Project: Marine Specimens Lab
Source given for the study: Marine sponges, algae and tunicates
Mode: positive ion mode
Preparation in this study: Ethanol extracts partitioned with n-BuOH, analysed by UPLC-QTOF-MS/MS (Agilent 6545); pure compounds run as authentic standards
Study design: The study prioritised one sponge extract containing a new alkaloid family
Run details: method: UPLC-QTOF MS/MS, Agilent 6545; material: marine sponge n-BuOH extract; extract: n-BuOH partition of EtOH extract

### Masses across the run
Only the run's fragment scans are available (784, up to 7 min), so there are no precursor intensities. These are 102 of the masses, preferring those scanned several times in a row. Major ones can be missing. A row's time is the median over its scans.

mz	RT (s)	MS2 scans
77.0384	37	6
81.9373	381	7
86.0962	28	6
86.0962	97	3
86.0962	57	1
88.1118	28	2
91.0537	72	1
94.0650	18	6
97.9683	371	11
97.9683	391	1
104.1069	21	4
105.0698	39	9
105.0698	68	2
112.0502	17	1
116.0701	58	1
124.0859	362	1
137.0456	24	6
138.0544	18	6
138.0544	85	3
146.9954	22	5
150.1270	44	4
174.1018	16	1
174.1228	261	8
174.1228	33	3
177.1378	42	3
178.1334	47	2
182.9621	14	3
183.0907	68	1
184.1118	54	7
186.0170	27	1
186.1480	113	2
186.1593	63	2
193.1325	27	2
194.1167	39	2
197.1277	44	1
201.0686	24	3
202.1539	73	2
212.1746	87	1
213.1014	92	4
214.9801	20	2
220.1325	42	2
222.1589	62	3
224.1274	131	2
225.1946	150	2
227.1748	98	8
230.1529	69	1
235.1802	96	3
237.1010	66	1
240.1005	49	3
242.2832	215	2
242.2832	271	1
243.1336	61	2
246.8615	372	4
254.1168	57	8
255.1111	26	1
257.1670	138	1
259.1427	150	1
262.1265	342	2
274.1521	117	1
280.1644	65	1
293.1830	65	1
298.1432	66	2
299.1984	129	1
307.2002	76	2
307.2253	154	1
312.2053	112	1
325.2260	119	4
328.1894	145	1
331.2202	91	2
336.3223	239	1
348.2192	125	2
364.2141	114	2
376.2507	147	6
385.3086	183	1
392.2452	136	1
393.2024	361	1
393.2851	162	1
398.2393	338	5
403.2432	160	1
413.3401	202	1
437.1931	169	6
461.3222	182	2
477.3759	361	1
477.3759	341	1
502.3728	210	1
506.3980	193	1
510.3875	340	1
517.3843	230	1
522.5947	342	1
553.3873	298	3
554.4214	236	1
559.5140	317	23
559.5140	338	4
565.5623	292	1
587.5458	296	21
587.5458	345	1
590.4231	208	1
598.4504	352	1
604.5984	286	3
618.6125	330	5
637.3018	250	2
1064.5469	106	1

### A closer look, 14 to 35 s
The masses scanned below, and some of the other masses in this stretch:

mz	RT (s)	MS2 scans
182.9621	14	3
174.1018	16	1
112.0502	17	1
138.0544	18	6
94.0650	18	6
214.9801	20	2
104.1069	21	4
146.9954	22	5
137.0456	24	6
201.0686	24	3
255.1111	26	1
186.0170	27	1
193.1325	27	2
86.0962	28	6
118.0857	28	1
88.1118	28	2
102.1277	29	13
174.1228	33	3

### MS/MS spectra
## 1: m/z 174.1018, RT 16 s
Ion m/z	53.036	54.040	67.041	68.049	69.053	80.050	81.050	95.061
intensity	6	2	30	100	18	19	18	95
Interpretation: Best ion formula, uncertain: C10H12N3+. (p = 0.62).
Assigned peaks:
68.049 C4H6N+
80.050 C5H6N+ loss of C5H6N2
95.061 C5H7N2+ loss of C5H5N
Ranked candidates for C10H12N3 [M]+:
c1cc[n+](CCc2cnc[nH]2)cc1 (in silico) (18%)
other (82%)

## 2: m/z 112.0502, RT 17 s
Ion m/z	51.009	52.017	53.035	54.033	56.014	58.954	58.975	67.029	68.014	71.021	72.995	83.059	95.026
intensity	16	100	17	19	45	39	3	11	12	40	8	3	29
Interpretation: Composition C4H6N3O+; not identified further. (p = 0.98).
Assigned peaks:
52.017 C3H2N+ loss of CH4N2O
54.033 C3H4N+ loss of CH2N2O
56.014 C2H2NO+ loss of C2H4N2
67.029 C3H3N2+ loss of CH3NO
68.014 C3H2NO+ loss of CH4N2

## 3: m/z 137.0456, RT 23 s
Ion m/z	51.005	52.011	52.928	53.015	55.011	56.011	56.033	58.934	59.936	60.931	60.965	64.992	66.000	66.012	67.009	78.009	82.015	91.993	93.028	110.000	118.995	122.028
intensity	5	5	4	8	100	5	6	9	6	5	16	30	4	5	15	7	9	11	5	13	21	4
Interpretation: Composition C5H5N4O+; not identified further. A better scan would help confirm this. Some main peaks are unassigned, so the spectrum may be mixed.

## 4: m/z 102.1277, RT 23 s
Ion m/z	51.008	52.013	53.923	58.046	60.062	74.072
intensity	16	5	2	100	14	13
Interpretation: Best ion formula, uncertain: C6H16N+. Some main peaks are unassigned, so the spectrum may be mixed.

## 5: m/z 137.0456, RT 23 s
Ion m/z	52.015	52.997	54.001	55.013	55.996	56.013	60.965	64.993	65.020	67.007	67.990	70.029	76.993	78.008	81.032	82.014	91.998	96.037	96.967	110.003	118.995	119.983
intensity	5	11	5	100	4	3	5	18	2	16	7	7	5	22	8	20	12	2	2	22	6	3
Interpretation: Best ion formula, uncertain: C5H5N4O+. A better scan would help confirm this. Some main peaks are unassigned, so the spectrum may be mixed.

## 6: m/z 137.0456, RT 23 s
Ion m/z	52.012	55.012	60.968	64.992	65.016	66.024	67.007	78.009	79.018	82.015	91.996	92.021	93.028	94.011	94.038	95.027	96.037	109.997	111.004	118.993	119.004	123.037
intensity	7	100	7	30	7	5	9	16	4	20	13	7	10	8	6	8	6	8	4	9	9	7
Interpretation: Composition C5H5N4O+; not identified further. A better scan would help confirm this. Some main peaks are unassigned, so the spectrum may be mixed.

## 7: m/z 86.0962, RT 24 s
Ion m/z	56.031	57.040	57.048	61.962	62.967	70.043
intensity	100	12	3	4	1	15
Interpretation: Best ion formula, uncertain: C5H12N+. Some main peaks are unassigned, so the spectrum may be mixed.

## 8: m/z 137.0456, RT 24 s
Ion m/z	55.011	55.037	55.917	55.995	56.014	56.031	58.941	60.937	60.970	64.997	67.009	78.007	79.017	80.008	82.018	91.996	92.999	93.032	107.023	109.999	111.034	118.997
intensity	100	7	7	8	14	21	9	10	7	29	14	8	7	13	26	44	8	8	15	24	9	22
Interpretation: Best ion formula, uncertain: C5H5N4O+. A better scan would help confirm this. Some main peaks are unassigned, so the spectrum may be mixed.

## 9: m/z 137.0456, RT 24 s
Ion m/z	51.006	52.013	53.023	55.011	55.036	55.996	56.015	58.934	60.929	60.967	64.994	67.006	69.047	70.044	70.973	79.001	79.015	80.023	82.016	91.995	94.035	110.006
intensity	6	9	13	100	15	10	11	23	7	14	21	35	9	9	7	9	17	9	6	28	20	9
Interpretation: Composition C5H5N4O+; not identified further. A better scan would help confirm this. Some main peaks are unassigned, so the spectrum may be mixed.

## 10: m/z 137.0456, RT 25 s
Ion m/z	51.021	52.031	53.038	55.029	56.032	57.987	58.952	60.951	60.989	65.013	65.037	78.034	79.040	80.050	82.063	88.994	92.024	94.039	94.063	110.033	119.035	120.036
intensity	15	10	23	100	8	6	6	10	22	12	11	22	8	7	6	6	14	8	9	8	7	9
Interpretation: Ion C5H5N4O+, likely [M+H]+ of C5H4N4O; structure open. (p = 0.96).
Assigned peaks:
55.029 C2H3N2+ loss of C3H2N2O
65.013 C3HN2+ loss of C2H4N2O
92.024 C4H2N3+ loss of CH3NO
94.039 C4H4N3+ loss of HNCO
110.033 C4H4N3O+ loss of HCN
119.035 C5H3N4+ loss of H2O
Ranked candidates for C5H4N4O [M+H]+:
Hypoxanthine, Oc1ncnc2nc[nH]c12 (29%)
Allopurinol, Oc1ncnc2n[nH]cc12 (21%)
8H-purin-2-ol, Oc1ncc2c(n1)=NCN=2 (6%)
1H-imidazo[4,5-d][1,2,6]oxadiazepine, C1=NOC=Nc2nc[nH]c21 (4%)
other (40%)

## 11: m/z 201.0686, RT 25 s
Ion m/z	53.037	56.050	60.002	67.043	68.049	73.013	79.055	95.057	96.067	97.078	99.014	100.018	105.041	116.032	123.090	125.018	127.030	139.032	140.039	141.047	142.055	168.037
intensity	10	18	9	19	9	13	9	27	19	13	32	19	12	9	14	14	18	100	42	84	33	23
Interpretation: Ranked ion formulas (unconfirmed): C8H13N2O2S+ 0.46. Precursor loses C2H4O2 to 141.047. By mass alone: 79.055 C6H7+, 56.050 C3H6N+.

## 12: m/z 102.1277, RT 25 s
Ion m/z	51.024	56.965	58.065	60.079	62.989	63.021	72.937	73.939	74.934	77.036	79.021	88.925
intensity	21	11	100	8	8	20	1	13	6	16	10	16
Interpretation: Likely Triethylamine, CCN(CC)CC (C6H15N, [M+H]+). (p = 0.72). Class: Organonitrogen compounds. A better scan would help confirm this.
Assigned peaks:
58.065 C3H8N+ loss of C3H8
Ranked candidates for C6H15N [M+H]+:
Triethylamine, CCN(CC)CC (72%)
other (28%)

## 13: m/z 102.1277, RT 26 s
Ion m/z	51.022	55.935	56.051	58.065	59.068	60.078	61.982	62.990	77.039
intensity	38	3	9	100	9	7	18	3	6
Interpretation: Likely Triethylamine, CCN(CC)CC (C6H15N, [M+H]+). (p = 0.72). Class: Organonitrogen compounds. A better scan would help confirm this.
Assigned peaks:
58.065 C3H8N+ loss of C3H8
Ranked candidates for C6H15N [M+H]+:
Triethylamine, CCN(CC)CC (72%)
other (28%)

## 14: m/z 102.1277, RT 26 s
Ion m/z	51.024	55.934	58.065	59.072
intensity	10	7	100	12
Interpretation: Likely Triethylamine, CCN(CC)CC (C6H15N, [M+H]+). (p = 0.76). Class: Organonitrogen compounds.
Assigned peaks:
58.065 C3H8N+ loss of C3H8
Ranked candidates for C6H15N [M+H]+:
Triethylamine, CCN(CC)CC (76%)
other (24%)

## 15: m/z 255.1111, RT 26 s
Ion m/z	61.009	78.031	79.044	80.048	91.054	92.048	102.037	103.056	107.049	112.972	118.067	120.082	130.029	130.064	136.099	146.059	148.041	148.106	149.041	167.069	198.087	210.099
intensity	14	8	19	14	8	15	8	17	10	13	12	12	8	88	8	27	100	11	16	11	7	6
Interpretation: By mass alone: 120.082 C8H10N+, 91.054 C7H7+.

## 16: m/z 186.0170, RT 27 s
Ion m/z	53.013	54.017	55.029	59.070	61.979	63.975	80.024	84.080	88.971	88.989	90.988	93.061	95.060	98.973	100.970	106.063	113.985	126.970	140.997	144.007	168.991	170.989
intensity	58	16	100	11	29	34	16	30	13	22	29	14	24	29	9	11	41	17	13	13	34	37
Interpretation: Ion C5H5ClN5O+, likely [M+H]+ of C5H4ClN5O; structure open. (p = 0.89).
Assigned peaks:
53.013 C2HN2+
55.029 C2H3N2+
61.979 CHClN+
80.024 C3H2N3+
88.989 C2H2ClN2+ loss of C3H3N3O
113.985 C3HClN3+ loss of C2H4N2O
126.970 C4ClN2O+ loss of CH5N3
140.997 C4H2ClN4+ loss of CH3NO
168.991 C5H2ClN4O+ loss of NH3
Ranked candidates for C5H4ClN5O [M+H]+:
2-amino-8-chloro-1,7-dihydropurin-6-one, Nc1nc2nc(Cl)[nH]c2c(=O)[nH]1 (23%)
other (77%)

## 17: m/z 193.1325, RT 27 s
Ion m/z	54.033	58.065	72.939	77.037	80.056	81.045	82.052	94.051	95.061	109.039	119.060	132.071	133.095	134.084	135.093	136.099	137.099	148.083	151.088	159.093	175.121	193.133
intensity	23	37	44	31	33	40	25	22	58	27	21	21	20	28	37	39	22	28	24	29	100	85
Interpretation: Ion C11H17N2O+, likely [M+H]+ of C11H16N2O; structure open.

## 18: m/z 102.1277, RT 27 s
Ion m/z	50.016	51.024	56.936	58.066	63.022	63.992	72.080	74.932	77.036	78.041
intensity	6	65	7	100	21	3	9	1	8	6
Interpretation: Ion C6H16N+, likely [M+H]+ of C6H15N; structure open. (p = 0.85). Class: Organonitrogen compounds.
Assigned peaks:
58.066 C3H8N+ loss of C3H8
72.080 C4H10N+ loss of C2H6
Ranked candidates:
Triethylamine, CCN(CC)CC as [M+H]+ (41%)
trimethyl(propyl)azanium, CCC[N+](C)(C)C as [M]+ (6%)
N,N-dimethylbutylamine, CCCCN(C)C as [M+H]+ (5%)
hexylamine, CCCCCCN as [M+H]+ (3%)
other (45%)

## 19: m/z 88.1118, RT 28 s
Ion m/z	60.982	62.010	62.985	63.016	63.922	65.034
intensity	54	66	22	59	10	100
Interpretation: Composition C5H14N+; not identified further. Some main peaks are unassigned, so the spectrum may be mixed.

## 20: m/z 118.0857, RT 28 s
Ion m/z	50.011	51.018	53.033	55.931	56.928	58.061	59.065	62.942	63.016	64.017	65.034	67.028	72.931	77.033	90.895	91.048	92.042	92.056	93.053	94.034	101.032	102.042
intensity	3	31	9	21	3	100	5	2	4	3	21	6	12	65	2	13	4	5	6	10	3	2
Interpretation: Composition C5H12NO2+; not identified further. A better scan would help confirm this. Some main peaks are unassigned, so the spectrum may be mixed.

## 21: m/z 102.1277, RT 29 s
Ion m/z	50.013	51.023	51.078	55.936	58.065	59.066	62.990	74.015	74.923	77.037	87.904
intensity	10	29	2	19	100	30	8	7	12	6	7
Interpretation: Ion C6H16N+, likely [M+H]+ of C6H15N; structure open. (p = 0.86). Class: Organonitrogen compounds. A better scan would help confirm this.
Assigned peaks:
58.065 C3H8N+ loss of C3H8
Ranked candidates:
Triethylamine, CCN(CC)CC as [M+H]+ (36%)
trimethyl(propyl)azanium, CCC[N+](C)(C)C as [M]+ (20%)
N,N-dimethylbutylamine, CCCCN(C)C as [M+H]+ (4%)
diethyl(dimethyl)azanium, CC[N+](C)(C)CC as [M]+ (3%)
other (37%)

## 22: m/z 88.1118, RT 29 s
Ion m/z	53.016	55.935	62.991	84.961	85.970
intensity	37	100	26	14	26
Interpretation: Best ion formula, uncertain: C5H14N+. Some main peaks are unassigned, so the spectrum may be mixed.

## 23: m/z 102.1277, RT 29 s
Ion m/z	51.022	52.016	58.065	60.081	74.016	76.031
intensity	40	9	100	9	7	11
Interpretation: Ion C6H16N+, likely [M+H]+ of C6H15N; structure open. (p = 0.88). Class: Organonitrogen compounds.
Assigned peaks:
58.065 C3H8N+ loss of C3H8
60.081 C3H10N+ loss of C3H6
Ranked candidates:
Triethylamine, CCN(CC)CC as [M+H]+ (40%)
trimethyl(propyl)azanium, CCC[N+](C)(C)C as [M]+ (22%)
N,N-dimethylbutylamine, CCCCN(C)C as [M+H]+ (5%)
diethyl(dimethyl)azanium, CC[N+](C)(C)CC as [M]+ (4%)
other (29%)

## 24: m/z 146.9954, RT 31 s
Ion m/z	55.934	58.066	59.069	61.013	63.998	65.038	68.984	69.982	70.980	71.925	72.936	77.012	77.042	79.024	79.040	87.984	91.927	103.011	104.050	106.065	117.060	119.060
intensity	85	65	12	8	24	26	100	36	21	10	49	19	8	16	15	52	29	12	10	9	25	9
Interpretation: Reads as inorganic or metal-containing ion. A better scan would help confirm this. (p = 0.78)

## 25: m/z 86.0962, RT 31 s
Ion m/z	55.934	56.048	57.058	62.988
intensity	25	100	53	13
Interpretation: Ion C5H12N+, likely [M+H]+ of C5H11N; structure open. (p = 0.89).
Assigned peaks:
56.048 C3H6N+ loss of C2H6
Ranked candidates for C5H11N [M+H]+:
1-propylaziridine, CCCN1CC1 (18%)
2-ethyl-1-methylaziridine, CCC1CN1C (11%)
N,N-dimethylprop-2-en-1-amine, C=CCN(C)C (7%)
other (64%)

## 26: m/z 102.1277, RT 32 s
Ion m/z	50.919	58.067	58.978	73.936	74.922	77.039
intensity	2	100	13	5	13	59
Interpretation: Composition C6H16N+; not identified further. A better scan would help confirm this. Some main peaks are unassigned, so the spectrum may be mixed.

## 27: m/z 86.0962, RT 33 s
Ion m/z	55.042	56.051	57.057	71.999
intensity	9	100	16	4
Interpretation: Ion C5H12N+, likely [M+H]+ of C5H11N; structure open. (p = 0.90). Class: Organonitrogen compounds.
Assigned peaks:
56.051 C3H6N+ loss of C2H6
Ranked candidates for C5H11N [M+H]+:
1-propylaziridine, CCCN1CC1 (18%)
N,N-dimethylprop-2-en-1-amine, C=CCN(C)C (7%)
2-ethyl-1-methylaziridine, CCC1CN1C (7%)
other (68%)

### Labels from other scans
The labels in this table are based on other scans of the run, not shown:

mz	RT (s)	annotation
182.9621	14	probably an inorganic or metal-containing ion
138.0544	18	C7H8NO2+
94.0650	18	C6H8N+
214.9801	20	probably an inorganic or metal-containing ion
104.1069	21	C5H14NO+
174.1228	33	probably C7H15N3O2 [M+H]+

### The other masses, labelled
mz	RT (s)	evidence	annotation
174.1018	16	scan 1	tentatively C10H12N3+
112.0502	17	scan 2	C4H6N3O+
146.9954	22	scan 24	probably an inorganic or metal-containing ion
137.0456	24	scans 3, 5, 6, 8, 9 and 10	probably C5H4N4O [M+H]+
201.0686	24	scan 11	unassigned
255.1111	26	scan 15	unassigned
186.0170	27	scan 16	probably C5H4ClN5O [M+H]+
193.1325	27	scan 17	probably C11H16N2O [M+H]+
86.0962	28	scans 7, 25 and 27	probably C5H11N [M+H]+
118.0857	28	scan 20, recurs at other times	probably C5H12NO2+ (the spectrum may be mixed) (perhaps background, or a peak's tail)
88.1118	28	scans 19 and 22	probably C5H14N+ (the spectrum may be mixed)
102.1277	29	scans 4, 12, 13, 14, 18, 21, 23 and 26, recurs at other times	likely Triethylamine, C6H15N [M+H]+, usually a lab contaminant (perhaps background, or a peak's tail)